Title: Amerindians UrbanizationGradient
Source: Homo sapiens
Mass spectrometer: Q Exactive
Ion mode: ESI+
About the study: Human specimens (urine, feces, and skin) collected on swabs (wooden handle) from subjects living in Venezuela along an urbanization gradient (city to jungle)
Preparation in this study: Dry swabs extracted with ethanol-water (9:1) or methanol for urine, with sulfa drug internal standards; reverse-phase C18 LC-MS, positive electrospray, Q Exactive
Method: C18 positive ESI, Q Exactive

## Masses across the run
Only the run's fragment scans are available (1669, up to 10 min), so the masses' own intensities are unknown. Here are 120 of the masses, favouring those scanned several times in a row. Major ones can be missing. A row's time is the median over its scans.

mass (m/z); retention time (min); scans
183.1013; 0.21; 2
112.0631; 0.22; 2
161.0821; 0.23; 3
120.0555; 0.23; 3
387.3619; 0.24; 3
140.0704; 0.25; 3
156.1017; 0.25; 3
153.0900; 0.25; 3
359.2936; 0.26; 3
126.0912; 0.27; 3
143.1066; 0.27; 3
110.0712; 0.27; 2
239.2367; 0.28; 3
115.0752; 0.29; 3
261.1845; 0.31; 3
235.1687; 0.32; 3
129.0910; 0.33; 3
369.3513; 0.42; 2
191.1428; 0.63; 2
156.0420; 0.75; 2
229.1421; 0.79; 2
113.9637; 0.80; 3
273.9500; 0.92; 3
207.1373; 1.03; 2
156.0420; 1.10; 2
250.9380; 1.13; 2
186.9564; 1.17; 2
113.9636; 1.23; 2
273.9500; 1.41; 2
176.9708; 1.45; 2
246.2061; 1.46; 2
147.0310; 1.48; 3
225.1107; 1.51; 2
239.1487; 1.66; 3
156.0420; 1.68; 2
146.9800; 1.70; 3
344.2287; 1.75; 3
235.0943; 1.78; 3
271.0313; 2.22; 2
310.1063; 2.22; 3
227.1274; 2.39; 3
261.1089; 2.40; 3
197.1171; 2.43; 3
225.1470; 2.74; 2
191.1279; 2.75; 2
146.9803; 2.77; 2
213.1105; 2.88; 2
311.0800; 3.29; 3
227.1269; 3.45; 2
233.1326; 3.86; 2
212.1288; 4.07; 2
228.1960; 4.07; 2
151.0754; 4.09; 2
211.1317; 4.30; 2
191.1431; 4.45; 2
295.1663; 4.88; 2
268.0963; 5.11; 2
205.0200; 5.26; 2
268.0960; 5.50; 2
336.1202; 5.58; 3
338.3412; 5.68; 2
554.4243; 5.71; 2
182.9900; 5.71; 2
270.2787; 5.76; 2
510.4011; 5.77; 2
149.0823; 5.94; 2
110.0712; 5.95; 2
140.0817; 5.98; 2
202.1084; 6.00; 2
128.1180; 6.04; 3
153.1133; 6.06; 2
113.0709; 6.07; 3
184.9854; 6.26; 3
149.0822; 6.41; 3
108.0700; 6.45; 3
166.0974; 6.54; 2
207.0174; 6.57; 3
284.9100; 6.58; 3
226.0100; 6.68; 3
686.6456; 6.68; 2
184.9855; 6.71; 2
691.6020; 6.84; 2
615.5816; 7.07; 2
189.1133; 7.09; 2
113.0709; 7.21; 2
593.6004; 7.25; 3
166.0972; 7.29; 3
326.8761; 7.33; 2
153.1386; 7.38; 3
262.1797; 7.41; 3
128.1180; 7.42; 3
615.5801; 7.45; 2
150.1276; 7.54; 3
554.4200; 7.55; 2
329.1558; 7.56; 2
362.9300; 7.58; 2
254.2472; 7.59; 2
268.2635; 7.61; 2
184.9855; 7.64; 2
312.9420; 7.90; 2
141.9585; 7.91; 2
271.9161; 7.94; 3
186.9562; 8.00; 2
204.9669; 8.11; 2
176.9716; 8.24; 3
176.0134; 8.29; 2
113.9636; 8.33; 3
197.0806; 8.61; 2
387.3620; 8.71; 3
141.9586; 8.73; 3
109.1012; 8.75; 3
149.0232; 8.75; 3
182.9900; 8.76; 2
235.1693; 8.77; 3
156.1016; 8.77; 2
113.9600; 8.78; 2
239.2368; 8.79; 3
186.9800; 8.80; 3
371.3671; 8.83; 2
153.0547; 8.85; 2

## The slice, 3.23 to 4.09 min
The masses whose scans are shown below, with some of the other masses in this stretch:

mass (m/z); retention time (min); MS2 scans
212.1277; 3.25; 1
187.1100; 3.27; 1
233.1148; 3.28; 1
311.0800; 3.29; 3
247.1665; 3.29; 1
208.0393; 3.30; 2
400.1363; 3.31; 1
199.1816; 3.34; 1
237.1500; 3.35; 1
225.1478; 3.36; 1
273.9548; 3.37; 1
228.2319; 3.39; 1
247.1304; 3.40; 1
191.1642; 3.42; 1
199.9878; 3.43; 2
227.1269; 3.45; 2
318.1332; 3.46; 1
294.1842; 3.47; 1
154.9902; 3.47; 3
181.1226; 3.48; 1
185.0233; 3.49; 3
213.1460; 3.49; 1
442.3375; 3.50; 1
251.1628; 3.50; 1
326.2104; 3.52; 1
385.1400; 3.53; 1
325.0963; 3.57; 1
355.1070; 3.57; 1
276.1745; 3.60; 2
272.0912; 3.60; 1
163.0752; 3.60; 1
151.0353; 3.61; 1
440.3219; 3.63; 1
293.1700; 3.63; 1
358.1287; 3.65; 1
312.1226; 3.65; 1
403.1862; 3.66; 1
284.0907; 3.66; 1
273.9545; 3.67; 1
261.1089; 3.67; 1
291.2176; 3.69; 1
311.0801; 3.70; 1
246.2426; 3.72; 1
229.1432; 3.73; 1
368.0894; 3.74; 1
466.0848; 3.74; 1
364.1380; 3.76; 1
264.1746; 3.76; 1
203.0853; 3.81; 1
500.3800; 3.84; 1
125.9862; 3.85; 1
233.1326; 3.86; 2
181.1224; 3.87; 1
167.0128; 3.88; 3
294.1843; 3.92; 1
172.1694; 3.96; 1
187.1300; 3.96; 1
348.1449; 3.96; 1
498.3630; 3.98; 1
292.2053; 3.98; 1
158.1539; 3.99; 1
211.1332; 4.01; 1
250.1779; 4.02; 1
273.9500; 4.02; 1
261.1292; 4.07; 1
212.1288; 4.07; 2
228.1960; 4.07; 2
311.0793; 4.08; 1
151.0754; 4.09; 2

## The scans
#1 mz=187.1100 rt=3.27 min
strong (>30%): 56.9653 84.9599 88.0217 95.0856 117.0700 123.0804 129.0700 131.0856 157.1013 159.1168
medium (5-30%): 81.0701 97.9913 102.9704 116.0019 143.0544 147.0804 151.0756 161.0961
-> Likely formula C13H14O ([M+H]+, ion C13H15O+).
Fragment ions:
161.0961: C11H13O+ (loss of C2H2)
159.1168: C12H15+ (loss of CO)
157.1013: C12H13+ (loss of CH2O)
147.0804: C10H11O+ (loss of C3H4)
131.0856: C10H11+ (loss of C3H4O)
129.0700: C10H9+ (loss of C3H6O)
123.0804: C8H11O+ (loss of C5H4)
117.0700: C9H9+ (loss of C4H6O)
95.0856: C7H11+ (loss of C6H4O)
81.0701: C6H9+ (loss of C7H6O)

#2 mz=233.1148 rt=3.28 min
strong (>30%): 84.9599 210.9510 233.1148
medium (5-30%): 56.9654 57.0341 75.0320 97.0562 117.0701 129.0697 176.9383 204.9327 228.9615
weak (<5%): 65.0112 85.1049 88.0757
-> Reads as inorganic or metal-containing ion.

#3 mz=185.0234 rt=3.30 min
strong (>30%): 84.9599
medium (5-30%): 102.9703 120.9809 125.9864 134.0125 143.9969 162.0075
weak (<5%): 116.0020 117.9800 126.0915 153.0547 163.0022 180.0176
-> Likely calcium adduct ion: CaC5H9N2O3+.

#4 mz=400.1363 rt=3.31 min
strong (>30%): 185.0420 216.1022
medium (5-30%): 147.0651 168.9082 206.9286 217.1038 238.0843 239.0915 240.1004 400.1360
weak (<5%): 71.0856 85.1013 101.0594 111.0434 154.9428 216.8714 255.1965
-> Likely formula C19H23NO7 ([M+Na]+, ion C19H23NNaO7+). A better scan would help confirm this.
Fragment ions:
400.1360: C19H23NNaO7+ (precursor)
240.1004: C13H15NNaO2+ (loss of C6H8O5)
239.0915: C12H15O5+ (loss of C7H8NNaO2)
238.0843: C13H13NNaO2+ (loss of C6H10O5)
216.1022: C13H14NO2+ (loss of C6H9NaO5)
185.0420: C6H10NaO5+
147.0651: C6H11O4+
111.0434: C6H7O2+
101.0594: C5H9O2+
85.1013: C6H13+

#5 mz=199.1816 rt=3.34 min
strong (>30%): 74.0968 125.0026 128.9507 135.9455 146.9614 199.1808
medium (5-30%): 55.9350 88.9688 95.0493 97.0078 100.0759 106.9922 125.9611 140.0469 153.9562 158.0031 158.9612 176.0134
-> Small ions: 100.0759 C5H10NO+, 74.0968 C4H12N+. Formula: undetermined. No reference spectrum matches.

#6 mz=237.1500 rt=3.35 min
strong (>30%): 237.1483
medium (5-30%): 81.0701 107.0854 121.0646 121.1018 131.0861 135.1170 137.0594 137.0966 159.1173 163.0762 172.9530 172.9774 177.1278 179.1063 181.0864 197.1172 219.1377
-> Small ions: 159.1173 C12H15+, 137.0966 C9H13O+, 135.1170 C10H15+, 131.0861 C10H11+, 121.1018 C9H13+, 107.0854 C8H11+, 81.0701 C6H9+. Formula: undetermined. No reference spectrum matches.

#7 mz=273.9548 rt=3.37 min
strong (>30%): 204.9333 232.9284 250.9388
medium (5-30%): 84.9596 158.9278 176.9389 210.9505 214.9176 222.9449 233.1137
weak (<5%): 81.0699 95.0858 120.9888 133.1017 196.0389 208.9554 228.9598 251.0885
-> Reads as inorganic or metal-containing ion.

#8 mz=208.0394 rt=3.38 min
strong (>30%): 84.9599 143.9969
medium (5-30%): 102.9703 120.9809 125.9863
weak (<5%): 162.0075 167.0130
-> Likely calcium adduct ion: CaC7H10N3O2+.

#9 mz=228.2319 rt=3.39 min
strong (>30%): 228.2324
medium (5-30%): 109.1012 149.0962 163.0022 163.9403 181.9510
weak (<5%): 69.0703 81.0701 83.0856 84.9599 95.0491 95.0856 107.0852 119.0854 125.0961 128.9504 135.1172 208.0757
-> Ion formula probably C14H30NO+.

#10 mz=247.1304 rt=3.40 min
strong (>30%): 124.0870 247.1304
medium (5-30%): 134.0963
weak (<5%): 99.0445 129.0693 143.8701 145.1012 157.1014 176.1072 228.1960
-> Likely formula C11H14N6O ([M+H]+, ion C11H15N6O+).
Fragment ions:
247.1304: C11H15N6O+ (precursor)
124.0870: C6H10N3+ (loss of C5H5N3O)

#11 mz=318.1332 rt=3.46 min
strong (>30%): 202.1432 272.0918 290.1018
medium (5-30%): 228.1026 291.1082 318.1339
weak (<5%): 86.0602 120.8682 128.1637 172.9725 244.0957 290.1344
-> Likely formula C17H19NO5 ([M+H]+, ion C17H20NO5+).
Fragment ions:
318.1339: C17H20NO5+ (precursor)
290.1018: C15H16NO5+ (loss of C2H4)
272.0918: C15H14NO4+ (loss of C2H6O)
244.0957: C14H14NO3+ (loss of C3H6O2)
228.1026: C14H14NO2+ (loss of C3H6O3)

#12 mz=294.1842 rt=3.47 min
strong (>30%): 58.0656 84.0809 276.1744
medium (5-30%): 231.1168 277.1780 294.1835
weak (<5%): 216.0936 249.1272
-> Tentatively E-10-Hydroxyamitriptyline, CN(C)CCC=C1c2ccccc2CC(O)c2ccccc21 (C20H23NO, [M+H]+). Class: Dibenzocycloheptenes.
Fragment ions:
294.1835: C20H24NO+ (precursor)
276.1744: C20H22N+ (loss of H2O)
231.1168: C18H15+
84.0809: C5H10N+
58.0656: C3H8N+
Possible structures for C20H23NO [M+H]+ (probability):
E-10-Hydroxyamitriptyline, CN(C)CCC=C1c2ccccc2CC(O)c2ccccc21 (0.70)
CN(C)CCCC1(O)c2ccccc2C=Cc2ccccc21 (0.07)
something else (0.23)

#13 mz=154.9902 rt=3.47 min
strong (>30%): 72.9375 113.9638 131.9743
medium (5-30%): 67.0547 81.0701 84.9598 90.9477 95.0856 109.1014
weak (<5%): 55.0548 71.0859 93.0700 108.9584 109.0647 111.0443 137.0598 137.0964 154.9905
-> Reads as inorganic or metal-containing ion.

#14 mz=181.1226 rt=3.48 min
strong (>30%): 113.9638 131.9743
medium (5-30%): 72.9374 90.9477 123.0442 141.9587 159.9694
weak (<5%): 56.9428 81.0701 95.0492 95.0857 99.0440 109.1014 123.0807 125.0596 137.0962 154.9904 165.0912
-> Ion formula probably C11H17O2+. Another ion of the same compound would help confirm this. Some main peaks are unassigned, so the spectrum may be mixed.

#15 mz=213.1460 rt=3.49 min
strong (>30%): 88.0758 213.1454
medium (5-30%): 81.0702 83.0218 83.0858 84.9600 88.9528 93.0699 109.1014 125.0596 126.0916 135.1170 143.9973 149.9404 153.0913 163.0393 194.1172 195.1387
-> Ion formula probably C10H22NaO3+. Another ion of the same compound would help confirm this.

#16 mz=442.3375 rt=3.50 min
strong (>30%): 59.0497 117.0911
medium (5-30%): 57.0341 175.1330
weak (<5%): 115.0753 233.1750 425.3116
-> Likely PPG (7), CC(O)COC(C)COC(C)COC(C)COC(C)COC(C)COC(C)CO (C21H44O8, [M+NH4]+). Class: Organooxygen compounds.
Fragment ions:
175.1330: C9H19O3+
117.0911: C6H13O2+
59.0497: C3H7O+
57.0341: C3H5O+
Possible structures for C21H44O8 [M+NH4]+ (probability):
PPG (7), CC(O)COC(C)COC(C)COC(C)COC(C)COC(C)COC(C)CO (0.86)
CC(O)COCC(C)OCC(C)OCC(C)OCC(C)OCC(C)OCC(C)O (0.03)
something else (0.11)

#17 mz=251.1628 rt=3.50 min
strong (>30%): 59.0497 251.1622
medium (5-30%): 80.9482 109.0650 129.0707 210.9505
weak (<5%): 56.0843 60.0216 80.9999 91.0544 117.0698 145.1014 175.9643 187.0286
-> Small ions: 145.1014 C11H13+, 117.0698 C9H9+, 109.0650 C7H9O+, 91.0544 C7H7+, 59.0497 C3H7O+. Formula: undetermined. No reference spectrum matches.

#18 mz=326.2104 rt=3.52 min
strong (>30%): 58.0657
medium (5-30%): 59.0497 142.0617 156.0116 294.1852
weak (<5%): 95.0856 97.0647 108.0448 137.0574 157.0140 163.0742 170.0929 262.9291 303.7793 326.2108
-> Ion formula probably C21H28NO2+.
Fragment ions:
326.2108: C21H28NO2+ (precursor)
294.1852: C20H24NO+ (loss of CH4O)
59.0497: C3H7O+
58.0657: C3H8N+

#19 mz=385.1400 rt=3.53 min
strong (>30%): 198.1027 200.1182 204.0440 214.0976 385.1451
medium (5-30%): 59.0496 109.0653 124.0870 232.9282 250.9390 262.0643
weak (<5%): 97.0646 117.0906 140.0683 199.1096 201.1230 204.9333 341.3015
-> Small ions: 109.0653 C7H9O+, 59.0496 C3H7O+. Formula: undetermined. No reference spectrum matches.

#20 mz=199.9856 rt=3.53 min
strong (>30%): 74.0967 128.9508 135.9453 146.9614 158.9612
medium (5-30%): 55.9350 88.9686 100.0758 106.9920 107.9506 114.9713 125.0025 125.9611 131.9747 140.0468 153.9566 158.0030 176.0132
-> Reads as inorganic or metal-containing ion.

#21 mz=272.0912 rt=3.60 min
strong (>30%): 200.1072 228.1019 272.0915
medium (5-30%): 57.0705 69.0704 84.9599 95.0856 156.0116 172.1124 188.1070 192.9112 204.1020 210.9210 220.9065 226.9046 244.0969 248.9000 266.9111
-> Ion formula probably C15H14NO4+.
Fragment ions:
272.0915: C15H14NO4+ (precursor)
244.0969: C14H14NO3+ (loss of CO)
228.1019: C14H14NO2+ (loss of CO2)
200.1072: C13H14NO+ (loss of C2O3)
188.1070: C12H14NO+ (loss of C3O3)
172.1124: C12H14N+ (loss of C3O4)
69.0704: C5H9+

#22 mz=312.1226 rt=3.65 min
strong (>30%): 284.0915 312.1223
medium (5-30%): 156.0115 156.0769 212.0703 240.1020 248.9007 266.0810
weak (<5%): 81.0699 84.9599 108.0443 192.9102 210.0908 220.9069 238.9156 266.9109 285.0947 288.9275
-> Likely formula C18H17NO4 ([M+H]+, ion C18H18NO4+).
Fragment ions:
312.1223: C18H18NO4+ (precursor)
284.0915: C16H14NO4+ (loss of C2H4)
266.0810: C16H12NO3+ (loss of C2H6O)
240.1020: C15H14NO2+ (loss of C3H4O2)
212.0703: C13H10NO2+ (loss of C5H8O2)
108.0443: C6H6NO+

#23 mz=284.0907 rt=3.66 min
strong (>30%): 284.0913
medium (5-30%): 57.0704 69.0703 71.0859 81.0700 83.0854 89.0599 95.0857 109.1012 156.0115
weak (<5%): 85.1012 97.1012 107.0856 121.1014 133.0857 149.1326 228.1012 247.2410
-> Small ions: 121.1014 C9H13+, 109.1012 C8H13+, 107.0856 C8H11+, 97.1012 C7H13+, 95.0857 C7H11+, 89.0599 C4H9O2+, 85.1012 C6H13+, 83.0854 C6H11+, 81.0700 C6H9+, 71.0859 C5H11+, 69.0703 C5H9+, 57.0704 C4H9+. Possible markers: 89.0599 (polyethylene glycol unit). Formula: undetermined. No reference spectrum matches.

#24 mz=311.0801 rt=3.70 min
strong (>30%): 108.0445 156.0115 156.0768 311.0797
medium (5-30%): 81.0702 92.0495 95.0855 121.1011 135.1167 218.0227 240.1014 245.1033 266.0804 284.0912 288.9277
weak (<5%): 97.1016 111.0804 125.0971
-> Likely Sulfadimethoxine, COc1cc(NS(=O)(=O)c2ccc(N)cc2)nc(OC)n1 or a close isomer (C12H14N4O4S, [M+H]+). Class: Benzene and substituted derivatives.
Fragment ions:
311.0797: C12H15N4O4S+ (precursor)
245.1033: C12H13N4O2+ (loss of H2O2S)
218.0227: C6H8N3O4S+ (loss of C6H7N)
156.0768: C6H10N3O2+ (loss of C6H5NO2S)
156.0115: C6H6NO2S+ (loss of C6H9N3O2)
135.1167: C10H15+ (loss of C2N4O4S)
125.0971: C8H13O+ (loss of C4H2N4O3S)
121.1011: C9H13+ (loss of C3H2N4O4S)
111.0804: C7H11O+ (loss of C5H4N4O3S)
108.0445: C6H6NO+
95.0855: C7H11+
92.0495: C6H6N+
81.0702: C6H9+
Possible structures for C12H14N4O4S [M+H]+ (probability):
Sulfadimethoxine, COc1cc(NS(=O)(=O)c2ccc(N)cc2)nc(OC)n1 (0.44)
sulphamoprine, COc1cc(OC)nc(NS(=O)(=O)c2ccc(N)cc2)n1 (0.19)
Sulfadoxine, COc1ncnc(NS(=O)(=O)c2ccc(N)cc2)c1OC (0.07)
something else (0.30)

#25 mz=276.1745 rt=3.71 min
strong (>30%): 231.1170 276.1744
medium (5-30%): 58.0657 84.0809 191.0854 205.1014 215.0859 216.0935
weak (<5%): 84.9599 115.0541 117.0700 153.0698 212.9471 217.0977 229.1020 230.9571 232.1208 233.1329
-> Likely cyclobenzaprine, CN(C)CCC=C1c2ccccc2C=Cc2ccccc21 (C20H21N, [M+H]+). Class: Dibenzocycloheptenes.
Fragment ions:
276.1744: C20H22N+ (precursor)
233.1329: C18H17+ (loss of C2H5N)
231.1170: C18H15+ (loss of C2H7N)
216.0935: C17H12+•
205.1014: C16H13+ (piece *C=C1c2ccccc2C=Cc2ccccc21)
191.0854: C15H11+ (loss of C5H11N)
153.0698: C12H9+ (loss of C8H13N)
117.0700: C9H9+ (loss of C11H13N)
115.0541: C9H7+ (loss of C11H15N)
84.0809: C5H10N+ (loss of C15H12)
58.0657: C3H8N+ dimethyliminium
Possible structures for C20H21N [M+H]+ (probability):
cyclobenzaprine, CN(C)CCC=C1c2ccccc2C=Cc2ccccc21 (0.75)
something else (0.25)

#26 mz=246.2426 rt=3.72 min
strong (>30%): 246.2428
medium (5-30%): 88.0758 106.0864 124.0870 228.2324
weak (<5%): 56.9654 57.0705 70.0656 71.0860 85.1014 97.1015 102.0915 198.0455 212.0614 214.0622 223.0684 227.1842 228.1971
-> Ion formula C14H32NO2+; adduct and structure open. Class: Fatty Acyls.
Fragment ions:
246.2428: C14H32NO2+ (precursor)
228.2324: C14H30NO+ (loss of H2O)
97.1015: C7H13+
85.1014: C6H13+ (loss of C8H19NO2)
71.0860: C5H11+ (loss of C9H21NO2)
57.0705: C4H9+ (loss of C10H23NO2)

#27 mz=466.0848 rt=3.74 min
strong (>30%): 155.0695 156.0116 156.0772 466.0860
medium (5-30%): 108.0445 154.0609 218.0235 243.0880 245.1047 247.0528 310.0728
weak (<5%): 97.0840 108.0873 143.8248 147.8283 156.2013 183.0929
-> Likely COc1cc(NS(=O)(=O)c2ccc(NS(=O)(=O)c3ccc(N)cc3)cc2)nc(OC)n1 (C18H19N5O6S2, [M+H]+). Class: Benzene and substituted derivatives.
Fragment ions:
466.0860: C18H20N5O6S2+ (precursor)
156.0772: C6H10N3O2+ (piece *Nc1cc(OC)nc(OC)n1)
156.0116: C6H6NO2S+ (piece *S(=O)(=O)c1ccc(N)cc1)
155.0695: C8H11O3+
154.0609: C6H8N3O2+ (piece *Nc1cc(OC)nc(OC)n1)
108.0445: C6H6NO+
Possible structures for C18H19N5O6S2 [M+H]+ (probability):
COc1cc(NS(=O)(=O)c2ccc(NS(=O)(=O)c3ccc(N)cc3)cc2)nc(OC)n1 (0.74)
something else (0.26)

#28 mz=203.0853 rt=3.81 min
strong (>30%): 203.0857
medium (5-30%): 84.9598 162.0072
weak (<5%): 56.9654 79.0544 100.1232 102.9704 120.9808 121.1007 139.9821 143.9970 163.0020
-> Small ions: 79.0544 C6H7+. Formula: undetermined. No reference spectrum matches.

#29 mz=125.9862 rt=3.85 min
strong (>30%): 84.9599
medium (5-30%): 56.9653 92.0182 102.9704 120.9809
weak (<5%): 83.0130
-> Likely calcium adduct ion: CaC3H4NO2+.

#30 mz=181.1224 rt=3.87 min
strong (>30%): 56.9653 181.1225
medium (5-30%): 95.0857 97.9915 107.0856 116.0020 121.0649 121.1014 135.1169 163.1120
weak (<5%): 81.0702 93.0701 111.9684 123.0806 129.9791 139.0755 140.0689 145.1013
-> Ion formula C11H17O2+; adduct and structure open.
Fragment ions:
181.1225: C11H17O2+ (precursor)
163.1120: C11H15O+ (loss of H2O)
145.1013: C11H13+ (loss of 2 H2O)
139.0755: C8H11O2+ (loss of C3H6)
135.1169: C10H15+ (loss of CH2O2)
123.0806: C8H11O+ (loss of C3H6O)
121.1014: C9H13+ (loss of C2H4O2)
121.0649: C8H9O+ (loss of C3H8O)
107.0856: C8H11+ (loss of C3H6O2)
95.0857: C7H11+ (loss of C4H6O2)
93.0701: C7H9+ (loss of C4H8O2)
81.0702: C6H9+ (loss of C5H8O2)

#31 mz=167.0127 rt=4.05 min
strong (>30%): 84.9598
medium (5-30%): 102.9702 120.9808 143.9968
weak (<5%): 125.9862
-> Reads as inorganic or metal-containing ion.

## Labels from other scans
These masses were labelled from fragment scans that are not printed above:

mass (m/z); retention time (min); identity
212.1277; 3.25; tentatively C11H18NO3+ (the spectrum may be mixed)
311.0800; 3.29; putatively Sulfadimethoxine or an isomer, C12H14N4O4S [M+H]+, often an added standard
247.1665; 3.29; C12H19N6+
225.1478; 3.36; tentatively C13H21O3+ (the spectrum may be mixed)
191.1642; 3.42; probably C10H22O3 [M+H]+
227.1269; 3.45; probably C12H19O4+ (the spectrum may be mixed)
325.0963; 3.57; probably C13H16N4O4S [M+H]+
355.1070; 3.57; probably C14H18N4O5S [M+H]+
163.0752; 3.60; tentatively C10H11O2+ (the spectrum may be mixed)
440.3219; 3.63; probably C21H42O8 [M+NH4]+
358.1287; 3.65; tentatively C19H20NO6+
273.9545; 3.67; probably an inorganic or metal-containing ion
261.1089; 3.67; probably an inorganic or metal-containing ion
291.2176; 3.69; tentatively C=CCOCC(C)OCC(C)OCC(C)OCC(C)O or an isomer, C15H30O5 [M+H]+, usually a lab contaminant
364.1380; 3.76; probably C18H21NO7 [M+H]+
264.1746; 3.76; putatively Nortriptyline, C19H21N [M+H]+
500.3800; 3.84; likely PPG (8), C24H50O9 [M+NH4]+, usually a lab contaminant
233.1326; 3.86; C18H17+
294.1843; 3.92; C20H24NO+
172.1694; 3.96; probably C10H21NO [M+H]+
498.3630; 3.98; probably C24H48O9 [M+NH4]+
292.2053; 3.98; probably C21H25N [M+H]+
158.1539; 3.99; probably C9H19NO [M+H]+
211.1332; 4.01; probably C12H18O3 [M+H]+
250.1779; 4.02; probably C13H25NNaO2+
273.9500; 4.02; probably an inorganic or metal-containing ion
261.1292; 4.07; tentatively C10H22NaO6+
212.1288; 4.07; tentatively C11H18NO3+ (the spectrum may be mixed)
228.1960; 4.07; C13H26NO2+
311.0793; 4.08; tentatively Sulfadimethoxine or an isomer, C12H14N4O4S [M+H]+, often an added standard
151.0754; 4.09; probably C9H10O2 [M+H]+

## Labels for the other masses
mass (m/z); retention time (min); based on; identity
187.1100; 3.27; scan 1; probably C13H14O [M+H]+
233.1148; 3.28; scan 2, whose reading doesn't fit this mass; not assigned
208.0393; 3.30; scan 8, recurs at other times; probably a calcium adduct ion (perhaps background, or a peak's tail)
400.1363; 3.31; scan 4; probably C19H23NO7 [M+Na]+
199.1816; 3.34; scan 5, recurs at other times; not assigned (perhaps background, or a peak's tail)
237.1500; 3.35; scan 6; not assigned
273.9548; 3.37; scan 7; probably an inorganic or metal-containing ion
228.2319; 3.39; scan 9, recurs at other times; tentatively C14H30NO+ (perhaps background, or a peak's tail)
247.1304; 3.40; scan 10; probably C11H14N6O [M+H]+
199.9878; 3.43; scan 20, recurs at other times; probably an inorganic or metal-containing ion (perhaps background, or a peak's tail)
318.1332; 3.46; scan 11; probably C17H19NO5 [M+H]+
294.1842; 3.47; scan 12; tentatively E-10-Hydroxyamitriptyline, C20H23NO [M+H]+
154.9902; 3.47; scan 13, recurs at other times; probably an inorganic or metal-containing ion (perhaps background, or a peak's tail)
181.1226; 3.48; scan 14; tentatively C11H17O2+ (the spectrum may be mixed)
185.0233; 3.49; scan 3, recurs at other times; probably a calcium adduct ion (perhaps background, or a peak's tail)
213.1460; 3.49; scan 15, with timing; probably [M+Na]+ of the molecule that gives 191.1642 (C10H22O3)
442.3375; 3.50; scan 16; likely PPG (7), C21H44O8 [M+NH4]+, usually a lab contaminant
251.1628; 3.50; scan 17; not assigned
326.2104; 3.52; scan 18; tentatively C21H28NO2+
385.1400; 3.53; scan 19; not assigned
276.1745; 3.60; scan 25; likely cyclobenzaprine, C20H21N [M+H]+
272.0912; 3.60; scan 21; tentatively C15H14NO4+
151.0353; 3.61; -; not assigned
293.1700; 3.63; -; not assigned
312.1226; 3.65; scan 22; probably C18H17NO4 [M+H]+
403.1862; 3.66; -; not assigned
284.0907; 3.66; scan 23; not assigned
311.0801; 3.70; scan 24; likely Sulfadimethoxine or an isomer, C12H14N4O4S [M+H]+, often an added standard
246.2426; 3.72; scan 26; C14H32NO2+
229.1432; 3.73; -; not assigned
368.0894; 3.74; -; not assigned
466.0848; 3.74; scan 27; likely COc1cc(NS(=O)(=O)c2ccc(NS(=O)(=O)c3ccc(N)cc3)cc2)nc(OC)n1, C18H19N5O6S2 [M+H]+, often an added standard
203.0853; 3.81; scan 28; not assigned
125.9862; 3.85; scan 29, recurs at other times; probably a calcium adduct ion (perhaps background, or a peak's tail)
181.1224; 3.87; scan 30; C11H17O2+
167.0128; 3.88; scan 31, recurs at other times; probably an inorganic or metal-containing ion (perhaps background, or a peak's tail)
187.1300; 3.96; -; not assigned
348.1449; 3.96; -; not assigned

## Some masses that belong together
- At 3.42 min, 2 masses probably come from one molecule, C10H22O3: 191.1642 [M+H]+ and 213.1460 [M+Na]+.